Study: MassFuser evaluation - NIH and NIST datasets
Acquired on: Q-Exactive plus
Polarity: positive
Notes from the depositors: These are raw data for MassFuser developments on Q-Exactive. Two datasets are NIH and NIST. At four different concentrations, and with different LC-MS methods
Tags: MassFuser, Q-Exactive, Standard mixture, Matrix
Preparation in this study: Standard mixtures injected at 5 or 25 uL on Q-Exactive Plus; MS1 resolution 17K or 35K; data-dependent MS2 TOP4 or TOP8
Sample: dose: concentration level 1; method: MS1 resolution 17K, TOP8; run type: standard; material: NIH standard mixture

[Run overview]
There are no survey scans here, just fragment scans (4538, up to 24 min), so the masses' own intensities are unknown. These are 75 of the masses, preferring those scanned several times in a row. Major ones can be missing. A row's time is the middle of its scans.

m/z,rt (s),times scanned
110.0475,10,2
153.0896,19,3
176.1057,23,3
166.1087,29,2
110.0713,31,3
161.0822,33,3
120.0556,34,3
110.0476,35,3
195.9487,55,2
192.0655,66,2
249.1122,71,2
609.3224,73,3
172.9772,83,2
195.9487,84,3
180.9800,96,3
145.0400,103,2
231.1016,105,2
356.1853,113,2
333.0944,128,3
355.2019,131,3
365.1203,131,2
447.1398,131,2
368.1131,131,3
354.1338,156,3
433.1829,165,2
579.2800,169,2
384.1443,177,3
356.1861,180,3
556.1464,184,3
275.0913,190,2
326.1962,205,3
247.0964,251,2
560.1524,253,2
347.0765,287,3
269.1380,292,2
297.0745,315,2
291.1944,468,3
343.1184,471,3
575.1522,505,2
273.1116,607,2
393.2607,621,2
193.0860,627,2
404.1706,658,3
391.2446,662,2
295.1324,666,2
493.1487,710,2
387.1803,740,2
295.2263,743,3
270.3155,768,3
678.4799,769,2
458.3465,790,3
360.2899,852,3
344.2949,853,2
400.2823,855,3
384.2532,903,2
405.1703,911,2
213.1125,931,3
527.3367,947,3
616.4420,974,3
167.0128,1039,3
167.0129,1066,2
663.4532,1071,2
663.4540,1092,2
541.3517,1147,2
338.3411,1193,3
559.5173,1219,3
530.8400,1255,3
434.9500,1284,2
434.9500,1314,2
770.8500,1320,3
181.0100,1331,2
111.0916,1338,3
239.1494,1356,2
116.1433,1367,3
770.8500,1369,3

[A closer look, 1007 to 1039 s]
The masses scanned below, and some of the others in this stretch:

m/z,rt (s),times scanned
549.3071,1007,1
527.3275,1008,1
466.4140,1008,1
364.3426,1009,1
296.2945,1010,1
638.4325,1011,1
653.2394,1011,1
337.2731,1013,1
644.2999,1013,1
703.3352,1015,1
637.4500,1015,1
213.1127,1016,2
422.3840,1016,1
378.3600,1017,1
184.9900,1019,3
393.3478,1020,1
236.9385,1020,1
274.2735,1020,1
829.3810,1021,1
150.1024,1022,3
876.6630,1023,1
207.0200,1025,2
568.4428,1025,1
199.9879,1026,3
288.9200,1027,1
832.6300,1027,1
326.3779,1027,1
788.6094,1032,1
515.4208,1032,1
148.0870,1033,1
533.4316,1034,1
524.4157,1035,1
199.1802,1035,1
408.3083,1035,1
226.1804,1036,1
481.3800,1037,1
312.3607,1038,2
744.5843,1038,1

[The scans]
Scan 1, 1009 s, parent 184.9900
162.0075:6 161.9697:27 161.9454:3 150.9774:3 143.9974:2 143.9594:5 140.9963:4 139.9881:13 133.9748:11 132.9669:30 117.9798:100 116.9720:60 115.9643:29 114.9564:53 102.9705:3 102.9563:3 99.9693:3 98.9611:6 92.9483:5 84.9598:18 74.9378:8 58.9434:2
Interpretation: Reads as inorganic or metal-containing ion. (p = 0.80)

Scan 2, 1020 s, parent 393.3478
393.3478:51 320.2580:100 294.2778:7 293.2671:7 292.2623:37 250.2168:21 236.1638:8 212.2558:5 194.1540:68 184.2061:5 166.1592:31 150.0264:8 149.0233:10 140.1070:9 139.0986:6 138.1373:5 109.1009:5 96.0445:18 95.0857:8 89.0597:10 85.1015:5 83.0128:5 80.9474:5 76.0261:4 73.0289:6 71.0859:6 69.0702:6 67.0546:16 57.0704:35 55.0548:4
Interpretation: Candidate ion formulas, none certain: C24H45N2O2+ 0.64. Top candidate: [M+H]+ of C24H44N2O2. Under C24H45N2O2+: assigned product ions: 320.2580 C20H34NO2+, 294.2778 C19H36NO+, 292.2623 C19H34NO+, 250.2168 C16H28NO+, 236.1638 C14H22NO2+, 194.1540 C12H20NO+, 184.2061 C12H26N+, 166.1592 C11H20N+, 140.1070 C8H14NO+, 109.1009 C8H13+, 96.0445 C5H6NO+, 95.0857 C7H11+, 85.1015 C6H13+, 83.0128 C4H3O2+, 73.0289 C3H5O2+, 71.0859 C5H11+, 69.0702 C5H9+, 67.0546 C5H7+, 57.0704 C4H9+.

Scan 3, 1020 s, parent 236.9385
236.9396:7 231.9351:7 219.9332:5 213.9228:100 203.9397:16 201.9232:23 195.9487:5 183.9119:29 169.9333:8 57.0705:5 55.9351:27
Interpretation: Reads as inorganic or metal-containing ion. (p = 0.80)

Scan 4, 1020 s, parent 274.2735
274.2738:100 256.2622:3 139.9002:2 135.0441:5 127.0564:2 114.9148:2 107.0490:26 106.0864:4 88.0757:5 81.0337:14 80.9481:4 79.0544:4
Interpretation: The ion is C16H36NO2+.

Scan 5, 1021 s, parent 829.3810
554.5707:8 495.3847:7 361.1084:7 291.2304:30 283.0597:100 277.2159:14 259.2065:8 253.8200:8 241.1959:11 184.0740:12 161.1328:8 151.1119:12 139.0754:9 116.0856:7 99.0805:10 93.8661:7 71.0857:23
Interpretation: By mass alone: 161.1328 C12H17+, 151.1119 C10H15O+, 99.0805 C6H11O+, 71.0857 C5H11+.

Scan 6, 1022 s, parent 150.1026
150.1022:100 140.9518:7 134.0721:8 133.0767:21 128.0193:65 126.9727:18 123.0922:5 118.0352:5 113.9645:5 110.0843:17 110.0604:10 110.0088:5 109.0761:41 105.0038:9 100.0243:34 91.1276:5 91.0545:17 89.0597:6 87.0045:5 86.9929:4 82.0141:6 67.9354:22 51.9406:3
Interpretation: Ion formula probably C8H12N3+.

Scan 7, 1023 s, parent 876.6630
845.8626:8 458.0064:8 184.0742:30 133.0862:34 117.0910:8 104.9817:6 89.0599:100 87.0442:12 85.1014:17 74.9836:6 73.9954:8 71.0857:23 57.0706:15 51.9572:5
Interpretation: Tentatively CCCCCCCCCCCCCCCCOCCOCCOCCOCCOCCOCCOCCOCCOCCOCCOCCOCCOCCOCCO or a related isomer (C44H90O15, [M+NH4]+). (p = 0.57). Class: Organooxygen compounds.
Annotated peaks:
- 133.0862 C6H13O3+
- 117.0910 C6H13O2+
- 104.9817 C2HO5+
- 89.0599 C4H9O2+
- 87.0442 C4H7O2+
- 85.1014 C6H13+
- 71.0857 C5H11+
- 57.0706 C4H9+

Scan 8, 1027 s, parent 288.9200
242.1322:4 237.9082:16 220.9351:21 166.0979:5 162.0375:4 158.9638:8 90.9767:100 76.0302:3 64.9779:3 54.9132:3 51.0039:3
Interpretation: Reads as inorganic or metal-containing ion. (p = 0.80)

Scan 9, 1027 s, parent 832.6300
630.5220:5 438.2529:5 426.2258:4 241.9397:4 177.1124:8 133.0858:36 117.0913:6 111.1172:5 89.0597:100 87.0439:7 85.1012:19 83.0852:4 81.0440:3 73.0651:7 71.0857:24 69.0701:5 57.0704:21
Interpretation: Tentatively CCCCCCCCCCCCCCCCOCCOCCOCCOCCOCCOCCOCCOCCOCCOCCOCCOCCOCCO or a related isomer (C42H86O14, [M+NH4]+). (p = 0.56). Class: Organooxygen compounds.
Annotated peaks:
- 177.1124 C8H17O4+
- 133.0858 C6H13O3+
- 117.0913 C6H13O2+
- 111.1172 C8H15+
- 89.0597 C4H9O2+
- 87.0439 C4H7O2+
- 85.1012 C6H13+
- 73.0651 C4H9O+
- 71.0857 C5H11+
- 69.0701 C5H9+
- 57.0704 C4H9+

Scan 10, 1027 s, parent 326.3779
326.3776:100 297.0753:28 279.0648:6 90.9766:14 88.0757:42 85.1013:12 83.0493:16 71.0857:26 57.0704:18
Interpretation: Ion formula probably C22H48N+.

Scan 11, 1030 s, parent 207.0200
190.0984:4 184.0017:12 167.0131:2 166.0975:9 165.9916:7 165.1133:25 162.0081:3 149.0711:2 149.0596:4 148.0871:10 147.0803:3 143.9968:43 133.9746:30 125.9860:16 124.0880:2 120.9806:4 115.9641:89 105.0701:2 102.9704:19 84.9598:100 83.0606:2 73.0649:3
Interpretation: Reads as inorganic or metal-containing ion. (p = 0.80)

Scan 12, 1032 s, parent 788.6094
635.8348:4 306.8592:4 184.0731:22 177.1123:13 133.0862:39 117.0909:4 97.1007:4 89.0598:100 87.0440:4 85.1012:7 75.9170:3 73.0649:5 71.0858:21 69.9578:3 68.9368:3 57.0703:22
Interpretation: Tentatively CCCCCCCCCCCCCCCCOCCOCCOCCOCCOCCOCCOCCOCCOCCOCCOCCOCCO or a related isomer (C40H82O13, [M+NH4]+). (p = 0.55). Class: Organooxygen compounds.
Annotated peaks:
- 177.1123 C8H17O4+
- 133.0862 C6H13O3+
- 89.0598 C4H9O2+
- 85.1012 C6H13+
- 73.0649 C4H9O+
- 71.0858 C5H11+
- 57.0703 C4H9+

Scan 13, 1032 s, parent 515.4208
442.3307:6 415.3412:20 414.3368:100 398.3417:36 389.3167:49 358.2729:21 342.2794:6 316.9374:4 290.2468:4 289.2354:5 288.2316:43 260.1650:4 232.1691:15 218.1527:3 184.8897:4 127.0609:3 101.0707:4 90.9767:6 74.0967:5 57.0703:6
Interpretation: Likely formula C32H54N2O3 ([M+H]+, ion C32H55N2O3+). (p = 0.76).
Annotated peaks:
- 442.3307 C28H44NO3+ (loss of C4H11N)
- 414.3368 C27H44NO2+ (loss of C5H11NO)
- 398.3417 C27H44NO+ (loss of C5H11NO2)
- 389.3167 C24H41N2O2+ (loss of C8H14O)
- 358.2729 C23H36NO2+ (loss of C9H19NO)
- 342.2794 C23H36NO+ (loss of C9H19NO2)
- 290.2468 C19H32NO+
- 288.2316 C19H30NO+
- 232.1691 C15H22NO+
- 101.0707 C4H9N2O+
- 74.0967 C4H12N+
- 57.0703 C4H9+

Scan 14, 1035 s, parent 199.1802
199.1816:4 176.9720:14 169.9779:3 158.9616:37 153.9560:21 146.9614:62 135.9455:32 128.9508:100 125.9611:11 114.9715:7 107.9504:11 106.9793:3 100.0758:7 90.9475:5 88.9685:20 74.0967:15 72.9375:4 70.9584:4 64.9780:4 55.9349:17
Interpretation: Reads as inorganic or metal-containing ion. (p = 0.80)

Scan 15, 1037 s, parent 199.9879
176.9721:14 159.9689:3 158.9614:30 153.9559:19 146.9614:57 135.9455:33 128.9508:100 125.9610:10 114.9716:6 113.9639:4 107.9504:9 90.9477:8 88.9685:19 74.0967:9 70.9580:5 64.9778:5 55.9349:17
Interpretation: Reads as inorganic or metal-containing ion. (p = 0.80)

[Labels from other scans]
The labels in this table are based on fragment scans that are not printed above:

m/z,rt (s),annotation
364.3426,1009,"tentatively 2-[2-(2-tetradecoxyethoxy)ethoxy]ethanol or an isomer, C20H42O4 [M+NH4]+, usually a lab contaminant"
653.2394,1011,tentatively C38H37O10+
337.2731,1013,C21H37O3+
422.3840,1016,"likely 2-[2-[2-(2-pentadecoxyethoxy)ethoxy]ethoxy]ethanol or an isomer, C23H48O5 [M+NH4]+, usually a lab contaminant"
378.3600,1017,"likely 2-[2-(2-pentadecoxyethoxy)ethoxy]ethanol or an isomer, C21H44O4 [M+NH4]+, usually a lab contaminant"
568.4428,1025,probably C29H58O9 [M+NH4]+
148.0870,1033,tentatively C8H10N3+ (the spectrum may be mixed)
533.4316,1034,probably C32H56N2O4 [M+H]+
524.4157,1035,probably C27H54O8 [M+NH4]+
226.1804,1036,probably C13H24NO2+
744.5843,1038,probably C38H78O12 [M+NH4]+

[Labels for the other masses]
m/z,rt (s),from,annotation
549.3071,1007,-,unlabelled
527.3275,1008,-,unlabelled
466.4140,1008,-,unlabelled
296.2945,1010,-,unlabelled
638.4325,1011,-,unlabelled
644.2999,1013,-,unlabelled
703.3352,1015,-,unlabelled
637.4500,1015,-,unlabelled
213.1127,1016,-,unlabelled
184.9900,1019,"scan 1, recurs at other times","probably an inorganic or metal-containing ion (perhaps background, or a peak's tail)"
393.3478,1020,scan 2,unlabelled
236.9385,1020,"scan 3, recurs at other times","probably an inorganic or metal-containing ion (perhaps background, or a peak's tail)"
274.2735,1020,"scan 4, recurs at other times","probably C16H36NO2+ (perhaps background, or a peak's tail)"
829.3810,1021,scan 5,unlabelled
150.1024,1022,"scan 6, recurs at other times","tentatively C8H12N3+ (perhaps background, or a peak's tail)"
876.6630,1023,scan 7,"tentatively CCCCCCCCCCCCCCCCOCCOCCOCCOCCOCCOCCOCCOCCOCCOCCOCCOCCOCCOCCO or an isomer, C44H90O15 [M+NH4]+, usually a lab contaminant"
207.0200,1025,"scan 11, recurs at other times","probably an inorganic or metal-containing ion (perhaps background, or a peak's tail)"
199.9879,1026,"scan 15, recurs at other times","probably an inorganic or metal-containing ion (perhaps background, or a peak's tail)"
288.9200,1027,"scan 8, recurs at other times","probably an inorganic or metal-containing ion (perhaps background, or a peak's tail)"
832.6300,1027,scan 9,"tentatively CCCCCCCCCCCCCCCCOCCOCCOCCOCCOCCOCCOCCOCCOCCOCCOCCOCCOCCO or an isomer, C42H86O14 [M+NH4]+, usually a lab contaminant"
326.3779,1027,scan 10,tentatively C22H48N+
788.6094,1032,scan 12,"tentatively CCCCCCCCCCCCCCCCOCCOCCOCCOCCOCCOCCOCCOCCOCCOCCOCCOCCO or an isomer, C40H82O13 [M+NH4]+, usually a lab contaminant"
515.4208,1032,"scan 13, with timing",probably [M+H-H2O]+ of the molecule that gives 533.4316 (C32H56N2O4)
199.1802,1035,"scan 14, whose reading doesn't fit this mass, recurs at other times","unlabelled (perhaps background, or a peak's tail)"
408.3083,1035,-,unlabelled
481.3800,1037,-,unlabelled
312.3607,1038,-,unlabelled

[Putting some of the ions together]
- At 1034 s, 2 masses probably come from one molecule, C32H56N2O4: 533.4316 [M+H]+ and 515.4208 [M+H-H2O]+.